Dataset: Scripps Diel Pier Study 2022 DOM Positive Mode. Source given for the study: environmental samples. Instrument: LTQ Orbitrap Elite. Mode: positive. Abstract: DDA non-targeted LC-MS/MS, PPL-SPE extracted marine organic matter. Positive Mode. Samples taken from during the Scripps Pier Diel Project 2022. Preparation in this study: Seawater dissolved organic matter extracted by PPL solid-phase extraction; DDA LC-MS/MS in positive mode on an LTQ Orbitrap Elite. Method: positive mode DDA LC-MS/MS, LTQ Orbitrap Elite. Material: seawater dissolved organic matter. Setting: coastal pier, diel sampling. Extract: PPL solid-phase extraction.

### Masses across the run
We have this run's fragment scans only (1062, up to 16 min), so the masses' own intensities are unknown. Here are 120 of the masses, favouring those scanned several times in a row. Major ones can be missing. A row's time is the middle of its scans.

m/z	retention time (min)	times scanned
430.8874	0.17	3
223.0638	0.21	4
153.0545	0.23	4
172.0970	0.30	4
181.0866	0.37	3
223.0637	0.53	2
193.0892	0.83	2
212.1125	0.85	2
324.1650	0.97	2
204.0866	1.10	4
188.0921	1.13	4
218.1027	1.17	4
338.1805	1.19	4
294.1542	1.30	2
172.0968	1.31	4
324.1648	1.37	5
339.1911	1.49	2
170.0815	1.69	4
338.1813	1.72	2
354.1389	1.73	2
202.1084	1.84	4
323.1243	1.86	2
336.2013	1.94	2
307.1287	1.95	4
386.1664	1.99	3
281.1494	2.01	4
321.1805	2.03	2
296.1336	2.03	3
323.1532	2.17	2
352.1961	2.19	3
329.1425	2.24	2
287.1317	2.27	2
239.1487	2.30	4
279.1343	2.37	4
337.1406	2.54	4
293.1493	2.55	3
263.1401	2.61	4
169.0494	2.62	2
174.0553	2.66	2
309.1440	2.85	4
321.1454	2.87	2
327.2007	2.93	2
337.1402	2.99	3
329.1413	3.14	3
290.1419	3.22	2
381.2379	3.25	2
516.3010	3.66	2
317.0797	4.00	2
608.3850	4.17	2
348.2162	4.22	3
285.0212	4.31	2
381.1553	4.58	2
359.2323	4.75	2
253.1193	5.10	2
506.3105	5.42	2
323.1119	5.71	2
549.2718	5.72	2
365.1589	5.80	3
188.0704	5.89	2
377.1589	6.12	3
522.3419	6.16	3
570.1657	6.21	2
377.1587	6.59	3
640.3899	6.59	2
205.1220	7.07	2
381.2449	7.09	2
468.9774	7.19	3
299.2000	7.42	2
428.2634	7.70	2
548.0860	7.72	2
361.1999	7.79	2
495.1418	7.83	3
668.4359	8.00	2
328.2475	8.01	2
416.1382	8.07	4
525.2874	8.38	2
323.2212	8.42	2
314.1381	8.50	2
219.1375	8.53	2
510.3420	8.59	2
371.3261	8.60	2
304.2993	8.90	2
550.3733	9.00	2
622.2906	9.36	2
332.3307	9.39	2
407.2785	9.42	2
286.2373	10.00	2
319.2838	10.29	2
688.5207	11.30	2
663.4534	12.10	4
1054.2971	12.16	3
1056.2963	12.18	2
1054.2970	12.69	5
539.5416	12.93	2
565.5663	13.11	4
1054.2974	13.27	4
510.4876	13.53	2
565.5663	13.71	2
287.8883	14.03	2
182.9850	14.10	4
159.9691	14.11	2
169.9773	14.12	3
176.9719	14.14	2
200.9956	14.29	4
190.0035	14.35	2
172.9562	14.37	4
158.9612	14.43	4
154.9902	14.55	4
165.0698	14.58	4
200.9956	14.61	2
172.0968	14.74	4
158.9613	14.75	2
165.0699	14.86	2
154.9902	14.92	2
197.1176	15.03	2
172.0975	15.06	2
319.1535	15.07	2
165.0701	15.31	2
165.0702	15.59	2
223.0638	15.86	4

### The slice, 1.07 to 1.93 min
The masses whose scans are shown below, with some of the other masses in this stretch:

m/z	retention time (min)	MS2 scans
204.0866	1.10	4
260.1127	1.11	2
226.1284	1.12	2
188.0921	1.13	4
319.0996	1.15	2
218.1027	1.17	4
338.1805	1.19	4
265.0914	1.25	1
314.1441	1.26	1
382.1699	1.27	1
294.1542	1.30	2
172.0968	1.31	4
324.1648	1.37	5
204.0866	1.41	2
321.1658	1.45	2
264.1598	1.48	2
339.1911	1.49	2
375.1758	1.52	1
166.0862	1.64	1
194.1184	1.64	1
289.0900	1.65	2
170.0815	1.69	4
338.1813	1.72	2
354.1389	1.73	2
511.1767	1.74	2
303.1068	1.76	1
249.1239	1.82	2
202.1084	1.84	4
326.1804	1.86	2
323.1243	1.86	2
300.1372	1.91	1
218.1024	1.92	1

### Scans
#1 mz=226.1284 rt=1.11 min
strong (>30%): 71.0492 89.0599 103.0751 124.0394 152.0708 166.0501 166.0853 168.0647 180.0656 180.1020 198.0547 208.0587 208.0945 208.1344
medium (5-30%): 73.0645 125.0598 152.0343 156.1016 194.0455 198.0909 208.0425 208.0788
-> Small ions: 168.0647 C8H10NO3+, 103.0751 C5H11O2+, 73.0645 C4H9O+.

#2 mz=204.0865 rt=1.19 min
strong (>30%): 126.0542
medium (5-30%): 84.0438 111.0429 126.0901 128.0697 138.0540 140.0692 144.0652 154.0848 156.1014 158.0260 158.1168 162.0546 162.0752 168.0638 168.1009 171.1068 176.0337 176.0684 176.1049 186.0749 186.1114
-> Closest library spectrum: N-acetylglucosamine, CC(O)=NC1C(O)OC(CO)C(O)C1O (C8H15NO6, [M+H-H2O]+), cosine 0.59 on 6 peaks; too weak to name it. Tentative formulas, best first: C8H14NO5+, score 0.91. Assuming C8H14NO5+: fragment formulas: 186.0749 C8H12NO4+, 144.0652 C6H10NO3+, 126.0542 C6H8NO2+, 84.0438 C4H6NO+. Losses from the precursor: H2O to 186.0749, 2 H2O to 168.0638, C2H2O to 162.0752, C2H4O2 to 144.0652.

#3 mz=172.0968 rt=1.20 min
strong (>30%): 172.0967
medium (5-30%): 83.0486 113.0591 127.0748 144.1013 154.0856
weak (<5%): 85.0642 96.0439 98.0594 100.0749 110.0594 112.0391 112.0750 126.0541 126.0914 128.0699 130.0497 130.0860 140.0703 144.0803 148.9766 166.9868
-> Assigned ions: 154.0856 C8H12NO2+, 144.1013 C7H14NO2+, 128.0699 C6H10NO2+, 127.0748 C7H11O2+, 113.0591 C6H9O2+, 83.0486 C5H7O+. Ion formula probably C8H14NO3+.

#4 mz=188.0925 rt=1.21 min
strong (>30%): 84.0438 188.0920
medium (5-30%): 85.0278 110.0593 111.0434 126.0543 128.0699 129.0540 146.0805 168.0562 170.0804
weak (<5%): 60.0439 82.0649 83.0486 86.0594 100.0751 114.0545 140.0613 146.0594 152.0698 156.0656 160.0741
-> Losses from the precursor: H2O to 170.0804, CH4O to 156.0656, C2H2O to 146.0805. Small ions: 170.0804 C8H12NO3+, 146.0805 C6H12NO3+, 128.0699 C6H10NO2+, 85.0278 C4H5O2+, 84.0438 C4H6NO+. Possible markers: 84.0438 (glutamate or glutamine fragment).

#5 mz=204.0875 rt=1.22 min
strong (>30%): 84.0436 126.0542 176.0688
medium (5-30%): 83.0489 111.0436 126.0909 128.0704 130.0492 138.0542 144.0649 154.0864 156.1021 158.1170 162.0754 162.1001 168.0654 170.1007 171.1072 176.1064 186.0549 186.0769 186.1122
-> Losses from the precursor: H2O to 186.0769, 2 H2O to 168.0654, C2H2O to 162.0754, C2H4O2 to 144.0649. Small ions: 144.0649 C6H10NO3+, 128.0704 C6H10NO2+, 126.0542 C6H8NO2+, 111.0436 C6H7O2+, 84.0436 C4H6NO+. Possible markers: 84.0436 (glutamate or glutamine fragment).

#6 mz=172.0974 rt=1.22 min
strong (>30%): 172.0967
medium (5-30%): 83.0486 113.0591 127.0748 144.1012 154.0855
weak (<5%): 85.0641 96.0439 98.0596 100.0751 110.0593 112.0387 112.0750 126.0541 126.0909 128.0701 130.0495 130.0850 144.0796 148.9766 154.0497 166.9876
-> Assigned product ions: 127.0748 C7H11O2+, 83.0486 C5H7O+. C8H14NO3+; most likely C8H13NO3 as [M+H]+. No structure assigned.
Possible structures for C8H13NO3 [M+H]+ (probability):
  1,4-dioxa-8-azaspiro[4.5]decane-8-carbaldehyde, O=CN1CCC2(CC1)OCCO2: 0.34
  1,4-dioxa-9-azaspiro[4.5]decane-9-carbaldehyde, O=CN1CCCC2(C1)OCCO2: 0.07
  other: 0.59

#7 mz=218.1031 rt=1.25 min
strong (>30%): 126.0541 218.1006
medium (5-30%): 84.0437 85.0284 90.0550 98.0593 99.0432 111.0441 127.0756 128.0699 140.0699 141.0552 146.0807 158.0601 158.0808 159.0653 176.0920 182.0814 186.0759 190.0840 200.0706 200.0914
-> Losses from the precursor: H2O to 200.0914, CH4O to 186.0759, C2H2O to 176.0920, C2H4O2 to 158.0808. Small ions: 158.0808 C7H12NO3+, 140.0699 C7H10NO2+, 126.0541 C6H8NO2+, 98.0593 C5H8NO+, 84.0437 C4H6NO+. Possible markers: 84.0437 (glutamate or glutamine fragment).

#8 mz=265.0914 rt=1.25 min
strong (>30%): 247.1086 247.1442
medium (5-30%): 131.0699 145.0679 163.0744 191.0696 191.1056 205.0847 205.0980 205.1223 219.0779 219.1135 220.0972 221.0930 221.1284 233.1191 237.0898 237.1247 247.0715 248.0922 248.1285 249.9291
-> Small ions: 131.0699 C6H11O3+.

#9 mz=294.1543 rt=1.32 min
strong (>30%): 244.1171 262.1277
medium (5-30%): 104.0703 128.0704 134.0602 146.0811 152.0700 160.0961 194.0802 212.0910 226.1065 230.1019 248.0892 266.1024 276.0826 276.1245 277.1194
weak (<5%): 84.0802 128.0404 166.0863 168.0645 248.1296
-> Assigned ions: 262.1277 C11H20NO6+, 244.1171 C11H18NO5+, 212.0910 C10H14NO4+, 160.0961 C7H14NO3+. C12H24NO7+; most likely C12H23NO7 as [M+H]+. No structure assigned.
Possible structures for C12H23NO7 [M+H]+ (probability):
  COC1OC(C)C(NC(=O)C(O)CCO)C(O)C1OC: 0.08
  COC1OC(CO)C(O)C(O)C1CC1NCC(O)C1O: 0.07
  other: 0.85

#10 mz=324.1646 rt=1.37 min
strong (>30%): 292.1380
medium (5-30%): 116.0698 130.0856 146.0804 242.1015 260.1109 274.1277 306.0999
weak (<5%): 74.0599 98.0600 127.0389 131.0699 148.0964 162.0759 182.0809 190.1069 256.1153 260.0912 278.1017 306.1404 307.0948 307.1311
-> Assigned ions: 292.1380 C12H22NO7+, 146.0804 C6H12NO3+, 130.0856 C6H12NO2+. C13H26NO8+; most likely C13H25NO8 as [M+H]+. No structure assigned. Class: Organooxygen compounds.

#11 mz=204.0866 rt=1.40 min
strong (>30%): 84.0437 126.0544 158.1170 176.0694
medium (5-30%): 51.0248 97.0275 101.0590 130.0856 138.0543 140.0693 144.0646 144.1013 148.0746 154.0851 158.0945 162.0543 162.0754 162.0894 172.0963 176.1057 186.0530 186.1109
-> Fragments: 144.0646 C6H10NO3+, 138.0543 C7H8NO2+, 126.0544 C6H8NO2+, 84.0437 C4H6NO+. Ion formula probably C8H14NO5+.

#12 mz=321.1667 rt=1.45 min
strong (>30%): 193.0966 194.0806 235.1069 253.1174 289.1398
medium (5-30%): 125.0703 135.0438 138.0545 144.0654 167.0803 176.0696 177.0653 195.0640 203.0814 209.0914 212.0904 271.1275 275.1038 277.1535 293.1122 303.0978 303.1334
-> Fragment formulas: 253.1174 C12H17N2O4+, 235.1069 C12H15N2O3+. C13H25N2O7+; most likely C13H24N2O7 as [M+H]+. No structure assigned.

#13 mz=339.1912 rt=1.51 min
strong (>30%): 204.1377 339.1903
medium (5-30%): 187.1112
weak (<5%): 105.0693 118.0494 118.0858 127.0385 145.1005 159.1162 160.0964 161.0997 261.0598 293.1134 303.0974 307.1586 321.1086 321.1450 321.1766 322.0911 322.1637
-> Tentative formulas, best first: C17H27N2O5+, score 0.63. Assuming C17H27N2O5+: fragment formulas: 204.1377 C13H18NO+, 187.1112 C13H15O+.

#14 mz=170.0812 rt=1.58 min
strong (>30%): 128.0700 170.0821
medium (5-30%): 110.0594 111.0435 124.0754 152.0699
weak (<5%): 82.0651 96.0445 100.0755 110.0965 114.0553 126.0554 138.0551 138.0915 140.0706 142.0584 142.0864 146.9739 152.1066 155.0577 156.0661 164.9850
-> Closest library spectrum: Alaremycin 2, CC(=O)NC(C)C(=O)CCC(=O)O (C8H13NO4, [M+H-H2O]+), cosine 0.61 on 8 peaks; too weak to name it. Tentative formulas, best first: C8H12NO3+, score 0.94. Top candidate: [M+H]+ of C8H11NO3. Assuming C8H12NO3+: assigned ions: 152.0699 C8H10NO2+, 128.0700 C6H10NO2+, 110.0594 C6H8NO+. Losses from the precursor: H2O to 152.0699, C2H2O to 128.0700, CH2O2 to 124.0754, C2H4O2 to 110.0594.

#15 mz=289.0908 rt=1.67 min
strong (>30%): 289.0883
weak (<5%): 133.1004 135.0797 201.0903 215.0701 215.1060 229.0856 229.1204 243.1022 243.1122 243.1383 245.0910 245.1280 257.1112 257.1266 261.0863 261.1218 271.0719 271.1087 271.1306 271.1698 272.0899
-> Not annotated.

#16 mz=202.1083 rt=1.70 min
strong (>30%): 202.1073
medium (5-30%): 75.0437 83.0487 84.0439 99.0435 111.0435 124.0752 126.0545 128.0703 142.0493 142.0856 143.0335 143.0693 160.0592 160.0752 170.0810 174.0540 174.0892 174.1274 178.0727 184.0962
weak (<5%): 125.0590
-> Losses from the precursor: H2O to 184.0962, CH4O to 170.0810, C3H9N to 143.0335. Small ions: 143.0693 C7H11O3+, 142.0856 C7H12NO2+, 128.0703 C6H10NO2+, 99.0435 C5H7O2+, 84.0439 C4H6NO+. Possible markers: 84.0439 (glutamate or glutamine fragment).

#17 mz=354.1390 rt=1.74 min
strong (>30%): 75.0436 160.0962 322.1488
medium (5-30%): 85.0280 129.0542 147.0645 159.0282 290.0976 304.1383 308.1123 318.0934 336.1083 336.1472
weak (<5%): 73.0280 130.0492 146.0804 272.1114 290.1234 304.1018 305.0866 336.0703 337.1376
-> Tentative formulas, best first: C13H24NO10+, score 0.79. Assuming C13H24NO10+: assigned product ions: 160.0962 C7H14NO3+, 159.0282 C6H7O5+, 147.0645 C6H11O4+, 129.0542 C6H9O3+, 85.0280 C4H5O2+, 75.0436 C3H7O2+.

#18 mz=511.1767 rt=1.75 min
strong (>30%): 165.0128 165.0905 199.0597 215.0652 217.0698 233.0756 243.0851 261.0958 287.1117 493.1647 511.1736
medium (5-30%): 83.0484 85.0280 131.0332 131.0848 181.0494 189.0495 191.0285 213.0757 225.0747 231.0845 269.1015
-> Losses from the precursor: H2O to 493.1647. Small ions: 165.0905 C10H13O2+, 131.0848 C10H11+, 131.0332 C5H7O4+, 85.0280 C4H5O2+, 83.0484 C5H7O+.

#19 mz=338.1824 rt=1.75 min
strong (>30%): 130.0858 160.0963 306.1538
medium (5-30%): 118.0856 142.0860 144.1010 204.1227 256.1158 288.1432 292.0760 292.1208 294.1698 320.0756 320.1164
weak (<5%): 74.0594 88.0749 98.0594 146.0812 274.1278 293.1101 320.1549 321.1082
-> Small ions: 160.0963 C7H14NO3+, 144.1010 C7H14NO2+, 142.0860 C7H12NO2+, 130.0858 C6H12NO2+, 118.0856 C5H12NO2+.

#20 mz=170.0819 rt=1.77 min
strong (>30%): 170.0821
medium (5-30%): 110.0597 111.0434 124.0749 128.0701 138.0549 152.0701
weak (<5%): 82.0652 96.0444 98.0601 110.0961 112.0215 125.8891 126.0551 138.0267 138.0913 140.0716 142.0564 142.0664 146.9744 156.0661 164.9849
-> Losses from the precursor: H2O to 152.0701, CH4O to 138.0549, C2H2O to 128.0701, C2H4O2 to 110.0597. Small ions: 152.0701 C8H10NO2+, 138.0549 C7H8NO2+, 128.0701 C6H10NO2+, 111.0434 C6H7O2+, 110.0597 C6H8NO+.

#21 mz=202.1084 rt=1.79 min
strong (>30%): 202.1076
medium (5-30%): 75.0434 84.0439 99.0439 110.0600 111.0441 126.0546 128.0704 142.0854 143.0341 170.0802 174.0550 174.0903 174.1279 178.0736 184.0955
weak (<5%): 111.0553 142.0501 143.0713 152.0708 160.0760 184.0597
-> Losses from the precursor: C3H9N to 143.0341, C3H9NO2 to 111.0441. Small ions: 174.0903 C11H12NO+, 142.0854 C7H12NO2+, 126.0546 C6H8NO2+, 84.0439 C4H6NO+, 75.0434 C3H7O2+. Possible markers: 84.0439 (glutamate or glutamine fragment).

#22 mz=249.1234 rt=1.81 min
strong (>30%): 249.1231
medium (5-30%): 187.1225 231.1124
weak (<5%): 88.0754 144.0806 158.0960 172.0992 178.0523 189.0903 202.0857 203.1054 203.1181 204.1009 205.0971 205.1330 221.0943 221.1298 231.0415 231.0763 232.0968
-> Assigned product ions: 231.1124 C13H15N2O2+, 202.0857 C12H12NO2+, 187.1225 C12H15N2+, 158.0960 C11H12N+. C13H17N2O3+; most likely C13H16N2O3 as [M+H]+. No structure assigned.

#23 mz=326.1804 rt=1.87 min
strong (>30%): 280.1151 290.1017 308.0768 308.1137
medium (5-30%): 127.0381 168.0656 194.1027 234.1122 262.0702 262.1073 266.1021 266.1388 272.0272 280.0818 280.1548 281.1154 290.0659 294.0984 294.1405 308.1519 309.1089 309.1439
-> Unassigned.

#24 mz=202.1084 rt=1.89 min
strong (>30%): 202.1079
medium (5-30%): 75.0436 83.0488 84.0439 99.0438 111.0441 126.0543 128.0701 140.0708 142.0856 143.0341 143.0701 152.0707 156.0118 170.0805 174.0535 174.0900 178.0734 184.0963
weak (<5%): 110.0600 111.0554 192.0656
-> Losses from the precursor: H2O to 184.0963, C3H9N to 143.0341, C3H9NO2 to 111.0441. Small ions: 142.0856 C7H12NO2+, 128.0701 C6H10NO2+, 126.0543 C6H8NO2+, 84.0439 C4H6NO+, 75.0436 C3H7O2+. Possible markers: 84.0439 (glutamate or glutamine fragment).

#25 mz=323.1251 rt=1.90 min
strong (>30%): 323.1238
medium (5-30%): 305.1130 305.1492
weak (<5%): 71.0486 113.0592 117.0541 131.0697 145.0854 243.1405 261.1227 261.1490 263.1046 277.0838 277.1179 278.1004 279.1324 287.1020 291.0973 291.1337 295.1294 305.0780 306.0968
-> Losses from the precursor: NH3 to 306.0968, H2O to 305.1130, CH4O to 291.0973, CH2O2 to 277.1179. Small ions: 145.0854 C7H13O3+, 131.0697 C6H11O3+, 117.0541 C5H9O3+, 113.0592 C6H9O2+, 71.0486 C4H7O+.

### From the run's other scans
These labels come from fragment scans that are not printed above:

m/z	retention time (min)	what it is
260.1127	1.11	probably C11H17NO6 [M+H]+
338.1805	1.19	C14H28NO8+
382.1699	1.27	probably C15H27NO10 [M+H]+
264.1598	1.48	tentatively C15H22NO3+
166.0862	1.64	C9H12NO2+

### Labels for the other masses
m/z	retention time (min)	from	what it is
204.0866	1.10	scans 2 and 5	no label
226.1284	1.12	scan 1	no label
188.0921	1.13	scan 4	no label
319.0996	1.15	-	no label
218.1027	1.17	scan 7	no label
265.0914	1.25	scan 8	no label
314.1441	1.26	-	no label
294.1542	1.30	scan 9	probably C12H23NO7 [M+H]+
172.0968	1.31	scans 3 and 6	probably C8H13NO3 [M+H]+
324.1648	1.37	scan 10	probably C13H25NO8 [M+H]+
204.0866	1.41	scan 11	tentatively C8H14NO5+
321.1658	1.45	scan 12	probably C13H24N2O7 [M+H]+
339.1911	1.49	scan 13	no label
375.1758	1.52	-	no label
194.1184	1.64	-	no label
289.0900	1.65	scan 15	no label
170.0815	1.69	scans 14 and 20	no label
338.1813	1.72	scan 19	no label
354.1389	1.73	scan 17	no label
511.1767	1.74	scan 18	no label
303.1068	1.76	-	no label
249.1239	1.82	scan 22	probably C13H16N2O3 [M+H]+
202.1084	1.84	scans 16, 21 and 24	no label
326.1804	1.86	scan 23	no label
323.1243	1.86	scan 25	no label
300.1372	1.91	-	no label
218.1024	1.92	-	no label